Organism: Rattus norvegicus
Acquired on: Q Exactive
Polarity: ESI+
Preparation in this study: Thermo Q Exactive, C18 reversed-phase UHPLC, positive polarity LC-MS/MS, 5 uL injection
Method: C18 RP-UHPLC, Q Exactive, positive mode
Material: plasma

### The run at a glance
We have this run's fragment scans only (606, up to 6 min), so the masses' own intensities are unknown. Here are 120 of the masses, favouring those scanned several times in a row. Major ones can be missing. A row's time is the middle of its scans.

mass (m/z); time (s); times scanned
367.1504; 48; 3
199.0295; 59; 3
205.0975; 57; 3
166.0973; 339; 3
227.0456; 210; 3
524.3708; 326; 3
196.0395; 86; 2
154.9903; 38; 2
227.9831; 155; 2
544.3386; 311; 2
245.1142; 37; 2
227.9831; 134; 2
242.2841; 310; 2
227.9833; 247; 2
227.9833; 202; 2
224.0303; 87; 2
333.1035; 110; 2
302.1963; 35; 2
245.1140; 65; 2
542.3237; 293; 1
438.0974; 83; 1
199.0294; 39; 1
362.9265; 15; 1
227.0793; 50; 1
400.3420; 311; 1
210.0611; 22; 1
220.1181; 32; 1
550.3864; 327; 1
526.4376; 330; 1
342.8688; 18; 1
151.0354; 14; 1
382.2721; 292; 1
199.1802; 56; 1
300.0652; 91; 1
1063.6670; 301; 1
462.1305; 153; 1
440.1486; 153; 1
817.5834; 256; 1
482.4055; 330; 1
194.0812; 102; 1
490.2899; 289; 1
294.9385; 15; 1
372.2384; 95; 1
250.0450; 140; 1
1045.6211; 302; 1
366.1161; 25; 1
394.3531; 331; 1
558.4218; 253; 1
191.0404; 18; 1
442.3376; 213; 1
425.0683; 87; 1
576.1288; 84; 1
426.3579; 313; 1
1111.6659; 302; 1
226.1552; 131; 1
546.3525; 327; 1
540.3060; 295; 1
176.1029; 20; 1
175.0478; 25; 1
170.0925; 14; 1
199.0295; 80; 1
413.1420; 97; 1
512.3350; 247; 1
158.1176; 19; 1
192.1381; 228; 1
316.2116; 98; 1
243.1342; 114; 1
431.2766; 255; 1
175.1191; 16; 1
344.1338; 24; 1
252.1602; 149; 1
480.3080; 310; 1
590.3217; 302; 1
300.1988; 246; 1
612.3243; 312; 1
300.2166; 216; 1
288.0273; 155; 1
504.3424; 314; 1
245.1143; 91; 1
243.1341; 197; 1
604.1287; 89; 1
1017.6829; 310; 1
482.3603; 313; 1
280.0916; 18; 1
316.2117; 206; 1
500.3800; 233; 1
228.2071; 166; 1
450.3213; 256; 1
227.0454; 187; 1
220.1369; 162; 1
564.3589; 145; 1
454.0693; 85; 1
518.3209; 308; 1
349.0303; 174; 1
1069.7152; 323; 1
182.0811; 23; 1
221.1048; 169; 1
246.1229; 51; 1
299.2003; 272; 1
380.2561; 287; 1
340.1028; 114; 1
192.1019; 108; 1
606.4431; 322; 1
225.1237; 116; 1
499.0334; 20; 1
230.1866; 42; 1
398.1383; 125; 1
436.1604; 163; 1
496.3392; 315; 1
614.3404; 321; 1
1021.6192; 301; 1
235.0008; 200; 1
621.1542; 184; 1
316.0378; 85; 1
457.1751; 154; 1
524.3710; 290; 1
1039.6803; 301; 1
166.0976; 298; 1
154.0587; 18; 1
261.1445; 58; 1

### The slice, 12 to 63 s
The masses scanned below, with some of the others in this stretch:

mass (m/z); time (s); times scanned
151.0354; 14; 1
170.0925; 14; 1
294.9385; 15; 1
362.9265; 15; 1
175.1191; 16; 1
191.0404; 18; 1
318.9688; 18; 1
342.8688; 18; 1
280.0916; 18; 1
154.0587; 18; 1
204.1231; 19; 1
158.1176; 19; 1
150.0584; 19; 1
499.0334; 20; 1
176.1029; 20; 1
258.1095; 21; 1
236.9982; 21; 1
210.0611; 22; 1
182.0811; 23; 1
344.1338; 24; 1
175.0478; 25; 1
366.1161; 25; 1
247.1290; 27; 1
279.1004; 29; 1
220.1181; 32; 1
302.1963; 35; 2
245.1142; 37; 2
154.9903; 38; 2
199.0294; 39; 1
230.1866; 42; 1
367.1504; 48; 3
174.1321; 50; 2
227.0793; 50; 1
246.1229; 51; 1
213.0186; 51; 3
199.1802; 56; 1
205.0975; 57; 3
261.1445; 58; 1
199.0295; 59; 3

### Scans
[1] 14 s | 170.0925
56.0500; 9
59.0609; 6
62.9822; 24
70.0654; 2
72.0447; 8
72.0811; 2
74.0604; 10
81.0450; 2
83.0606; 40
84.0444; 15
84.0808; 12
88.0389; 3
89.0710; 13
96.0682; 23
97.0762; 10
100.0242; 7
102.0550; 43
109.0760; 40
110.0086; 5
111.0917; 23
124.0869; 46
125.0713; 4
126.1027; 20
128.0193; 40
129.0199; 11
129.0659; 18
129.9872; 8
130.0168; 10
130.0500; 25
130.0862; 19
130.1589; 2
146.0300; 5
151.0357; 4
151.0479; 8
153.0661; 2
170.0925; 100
Ion formula C7H12N3O2+; adduct and structure open. Likely class: Carboxylic acids and derivatives.
Peak assignments:
  56.0500 = C3H6N+
  59.0609 = C2H7N2+
  70.0654 = C4H8N+
  72.0447 = C3H6NO+
  72.0811 = C4H10N+
  74.0604 = C3H8NO+
  81.0450 = C4H5N2+
  83.0606 = C4H7N2+
  84.0444 = C4H6NO+
  84.0808 = C5H10N+
  88.0389 = C3H6NO2+
  89.0710 = C3H9N2O+
  97.0762 = C5H9N2+
  102.0550 = C4H8NO2+
  109.0760 = C6H9N2+
  111.0917 = C6H11N2+
  124.0869 = C6H10N3+
  125.0713 = C6H9N2O+
  126.1027 = C6H12N3+
  129.0659 = C5H9N2O2+
  130.0862 = C6H12NO2+
  153.0661 = C7H9N2O2+
  170.0925 = precursor

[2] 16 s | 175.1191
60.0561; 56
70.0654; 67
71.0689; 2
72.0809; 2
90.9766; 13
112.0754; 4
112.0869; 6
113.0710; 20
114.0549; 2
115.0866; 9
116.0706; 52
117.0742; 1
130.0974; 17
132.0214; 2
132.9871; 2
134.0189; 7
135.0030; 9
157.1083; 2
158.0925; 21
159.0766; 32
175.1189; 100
[M+H]+ of C6H14N4O2. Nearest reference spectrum Arginine, N=C(N)NCCCC(N)C(=O)O; the fit is partial, so an isomer is as likely.
Peak assignments:
  70.0654 = C4H8N+
  72.0809 = C4H10N+
  112.0869 = C5H10N3+
  113.0710 = C5H9N2O+
  115.0866 = C5H11N2O+
  116.0706 = C5H10NO2+
  130.0974 = C5H12N3O+
  157.1083 = C6H13N4O+
  158.0925 = C6H12N3O2+
  175.1189 = precursor

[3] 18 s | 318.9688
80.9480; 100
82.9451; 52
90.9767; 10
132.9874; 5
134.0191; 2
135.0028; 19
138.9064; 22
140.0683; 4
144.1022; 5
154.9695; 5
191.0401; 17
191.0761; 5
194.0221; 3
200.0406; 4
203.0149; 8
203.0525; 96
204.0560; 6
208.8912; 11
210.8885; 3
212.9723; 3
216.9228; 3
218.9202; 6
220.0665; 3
Losses from the precursor: C6H12O6 to 138.9064. Formula: undetermined. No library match.

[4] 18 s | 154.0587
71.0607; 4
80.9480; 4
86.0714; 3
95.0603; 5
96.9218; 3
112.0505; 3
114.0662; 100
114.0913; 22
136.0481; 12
Losses from the precursor: H2O to 136.0481. Small ions: 114.0662 C4H8N3O+. Formula candidates: C4H9N3NaO2+ 0.21. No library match.

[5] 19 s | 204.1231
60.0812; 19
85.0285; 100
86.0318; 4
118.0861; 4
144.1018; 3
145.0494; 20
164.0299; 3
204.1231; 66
Putatively Acetylcarnitine (C9H18NO4, [M]+): CC(=O)OC(CC(=O)O)C[N+](C)(C)C.
Peak assignments:
  60.0812 = C3H10N+ protonated trimethylamine
  85.0285 = C4H5O2+ acylcarnitine marker
  144.1018 = C7H14NO2+
  145.0494 = C6H9O4+ (*CC(CC(=O)O)OC(C)=O)
  204.1231 = precursor

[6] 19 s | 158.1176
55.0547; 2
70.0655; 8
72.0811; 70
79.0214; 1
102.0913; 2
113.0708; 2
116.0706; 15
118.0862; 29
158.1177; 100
Tentative composition C8H16NO2+.
Peak assignments:
  70.0655 = C4H8N+
  72.0811 = C4H10N+
  116.0706 = C5H10NO2+
  118.0862 = C5H12NO2+
  158.1177 = precursor

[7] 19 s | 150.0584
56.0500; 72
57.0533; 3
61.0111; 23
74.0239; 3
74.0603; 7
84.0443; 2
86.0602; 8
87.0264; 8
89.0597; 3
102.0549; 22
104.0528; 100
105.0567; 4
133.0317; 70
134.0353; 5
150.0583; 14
[M+H]+, C5H11NO2S, CSCCC(N)C(=O)O, Methionine [level 2].
Peak assignments:
  56.0500 = C3H6N+
  61.0111 = C2H5S+
  74.0239 = C2H4NO2+
  74.0603 = C3H8NO+
  84.0443 = C4H6NO+
  87.0264 = C4H7S+
  102.0549 = C4H8NO2+
  104.0528 = C4H10NS+
  133.0317 = C5H9O2S+
  150.0583 = precursor

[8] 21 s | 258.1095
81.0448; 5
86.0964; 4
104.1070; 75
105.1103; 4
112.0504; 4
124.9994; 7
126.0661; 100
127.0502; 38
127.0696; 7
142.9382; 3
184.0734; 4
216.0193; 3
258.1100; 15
Ion formula C8H21NO6P+; adduct and structure open. A better scan would help confirm this.

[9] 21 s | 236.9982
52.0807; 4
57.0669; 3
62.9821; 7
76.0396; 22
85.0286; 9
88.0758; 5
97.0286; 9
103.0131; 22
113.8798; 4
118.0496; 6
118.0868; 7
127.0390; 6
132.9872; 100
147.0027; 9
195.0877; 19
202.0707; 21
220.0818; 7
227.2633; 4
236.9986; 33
Formula: undetermined. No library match.

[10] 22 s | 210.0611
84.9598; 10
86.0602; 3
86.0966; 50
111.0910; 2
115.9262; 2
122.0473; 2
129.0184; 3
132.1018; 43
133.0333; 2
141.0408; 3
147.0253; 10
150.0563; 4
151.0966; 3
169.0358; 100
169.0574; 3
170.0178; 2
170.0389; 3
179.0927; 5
Formula candidates: C7H16NO2S2+ 0.36. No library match.

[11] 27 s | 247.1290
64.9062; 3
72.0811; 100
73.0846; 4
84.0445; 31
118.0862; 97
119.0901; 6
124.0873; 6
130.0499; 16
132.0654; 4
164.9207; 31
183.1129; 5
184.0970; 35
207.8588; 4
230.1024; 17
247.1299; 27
[M+H]+ of C10H18N2O5; best candidate, uncertain: gamma-glutamylvaline, CC(C)C(NC(=O)CCC(N)C(=O)O)C(=O)O.
Ranked candidates for C10H18N2O5 [M+H]+:
  0.69 gamma-glutamylvaline, CC(C)C(NC(=O)CCC(N)C(=O)O)C(=O)O
  0.04 2-amino-5-[[(1S)-1-carboxybutyl]amino]-5-oxopentanoic acid, CCCC(NC(=O)CCC(N)C(=O)O)C(=O)O
  0.27 something else
Peak assignments:
  72.0811 = C4H10N+
  84.0445 = C4H6NO+
  118.0862 = C5H12NO2+
  130.0499 = C5H8NO3+
  183.1129 = C9H15N2O2+
  184.0970 = C9H14NO3+
  230.1024 = C10H16NO5+
  247.1299 = precursor

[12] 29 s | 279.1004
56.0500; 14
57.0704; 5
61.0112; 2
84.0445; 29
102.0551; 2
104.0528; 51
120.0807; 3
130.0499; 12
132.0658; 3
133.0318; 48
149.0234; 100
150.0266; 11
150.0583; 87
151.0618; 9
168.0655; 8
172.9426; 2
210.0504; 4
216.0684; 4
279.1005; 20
Likely gamma-Glutamylmethionine, CSCCC(NC(=O)CCC(N)C(=O)O)C(=O)O (C10H18N2O5S, [M+H]+). Likely class: Carboxylic acids and derivatives.
Ranked candidates for C10H18N2O5S [M+H]+:
  0.80 gamma-Glutamylmethionine, CSCCC(NC(=O)CCC(N)C(=O)O)C(=O)O
  0.20 something else
Peak assignments:
  56.0500 = C3H6N+
  57.0704 = C4H9+
  84.0445 = C4H6NO+
  104.0528 = C4H10NS+
  130.0499 = C5H8NO3+ (*C(=O)CCC(N)C(=O)O)
  133.0318 = C5H9O2S+ (*C(CCSC)C(=O)O)
  149.0234 = C8H5O3+
  150.0583 = C5H12NO2S+ (*NC(CCSC)C(=O)O)
  168.0655 = C8H10NO3+
  216.0684 = C9H14NO3S+
  279.1005 = precursor

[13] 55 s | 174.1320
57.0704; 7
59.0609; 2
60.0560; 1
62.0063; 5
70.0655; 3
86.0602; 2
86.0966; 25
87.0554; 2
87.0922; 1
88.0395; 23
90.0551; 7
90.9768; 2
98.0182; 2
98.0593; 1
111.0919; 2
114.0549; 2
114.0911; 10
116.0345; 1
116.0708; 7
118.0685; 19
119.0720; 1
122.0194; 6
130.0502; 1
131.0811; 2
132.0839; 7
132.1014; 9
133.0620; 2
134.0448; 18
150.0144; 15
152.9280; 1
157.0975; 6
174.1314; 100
Tentative composition C9H20NS+. A better scan would help confirm this.

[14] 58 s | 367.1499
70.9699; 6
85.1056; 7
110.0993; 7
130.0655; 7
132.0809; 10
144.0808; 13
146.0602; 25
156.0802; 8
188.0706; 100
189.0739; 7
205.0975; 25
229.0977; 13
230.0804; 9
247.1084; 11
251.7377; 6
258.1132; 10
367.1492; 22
Likely formula C17H22N2O7 ([M+H]+, ion C17H23N2O7+).
Ranked candidates for C17H22N2O7 [M+H]+:
  0.11 Tryptophan 2-C-mannoside, NC(Cc1c(C2OC(CO)C(O)C(O)C2O)[nH]c2ccccc12)C(=O)O
  0.06 1-beta-D-Glucopyranosyl-L-tryptophan, NC(Cc1cn(C2OC(CO)C(O)C(O)C2O)c2ccccc12)C(=O)O
  0.83 something else
Peak assignments:
  130.0655 = C9H8N+
  132.0809 = C9H10N+
  144.0808 = C10H10N+
  146.0602 = C9H8NO+
  156.0802 = C11H10N+
  188.0706 = C11H10NO2+
  205.0975 = C11H13N2O2+
  229.0977 = C13H13N2O2+
  230.0804 = C13H12NO3+
  247.1084 = C13H15N2O3+
  258.1132 = C15H16NO3+
  367.1492 = precursor

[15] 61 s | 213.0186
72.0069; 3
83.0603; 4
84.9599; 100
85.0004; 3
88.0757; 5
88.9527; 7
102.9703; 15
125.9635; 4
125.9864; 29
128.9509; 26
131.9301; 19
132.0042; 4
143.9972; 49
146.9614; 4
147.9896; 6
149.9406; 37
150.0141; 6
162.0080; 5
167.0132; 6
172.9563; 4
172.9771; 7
Reads as inorganic or metal-containing ion.

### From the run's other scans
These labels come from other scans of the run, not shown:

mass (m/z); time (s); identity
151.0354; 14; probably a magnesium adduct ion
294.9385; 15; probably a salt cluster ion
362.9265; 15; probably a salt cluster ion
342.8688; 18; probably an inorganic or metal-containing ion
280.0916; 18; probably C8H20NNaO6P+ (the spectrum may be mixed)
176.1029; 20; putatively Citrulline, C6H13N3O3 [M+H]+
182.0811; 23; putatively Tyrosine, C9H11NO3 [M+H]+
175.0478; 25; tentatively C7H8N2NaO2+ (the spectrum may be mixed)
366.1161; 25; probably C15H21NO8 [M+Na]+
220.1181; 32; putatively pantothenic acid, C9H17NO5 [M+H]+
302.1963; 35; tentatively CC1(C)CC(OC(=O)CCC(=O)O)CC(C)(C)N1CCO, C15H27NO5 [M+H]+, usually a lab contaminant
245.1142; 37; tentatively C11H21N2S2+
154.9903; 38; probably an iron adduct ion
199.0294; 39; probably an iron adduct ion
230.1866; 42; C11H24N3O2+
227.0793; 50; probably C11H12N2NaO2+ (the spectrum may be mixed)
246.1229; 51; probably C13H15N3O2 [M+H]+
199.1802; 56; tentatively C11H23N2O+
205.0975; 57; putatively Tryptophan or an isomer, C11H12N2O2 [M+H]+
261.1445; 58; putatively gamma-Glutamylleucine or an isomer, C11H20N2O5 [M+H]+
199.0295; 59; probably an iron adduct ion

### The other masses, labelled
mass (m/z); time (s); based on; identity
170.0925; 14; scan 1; C7H12N3O2+
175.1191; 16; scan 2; tentatively Arginine or an isomer, C6H14N4O2 [M+H]+
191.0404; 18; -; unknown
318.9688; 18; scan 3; unknown
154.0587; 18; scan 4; unknown
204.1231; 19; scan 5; putatively Acetylcarnitine, C9H18NO4 [M]+
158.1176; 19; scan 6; tentatively C8H16NO2+
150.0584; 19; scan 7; putatively Methionine, C5H11NO2S [M+H]+
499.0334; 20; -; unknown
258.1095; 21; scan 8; probably C8H21NO6P+
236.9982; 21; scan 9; unknown
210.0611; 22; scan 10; unknown
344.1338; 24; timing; probably [M+H]+ of the molecule that gives 366.1161 (C15H21NO8)
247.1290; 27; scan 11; tentatively gamma-glutamylvaline, C10H18N2O5 [M+H]+
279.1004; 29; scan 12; likely gamma-Glutamylmethionine, C10H18N2O5S [M+H]+
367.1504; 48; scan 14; probably C17H22N2O7 [M+H]+
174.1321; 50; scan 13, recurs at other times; tentatively C9H20NS+ (perhaps background, or a peak's tail)
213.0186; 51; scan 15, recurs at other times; probably an inorganic or metal-containing ion (perhaps background, or a peak's tail)

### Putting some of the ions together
- At 25 s, 2 masses probably come from one molecule, C15H21NO8: 366.1161 [M+Na]+ and 344.1338 [M+H]+.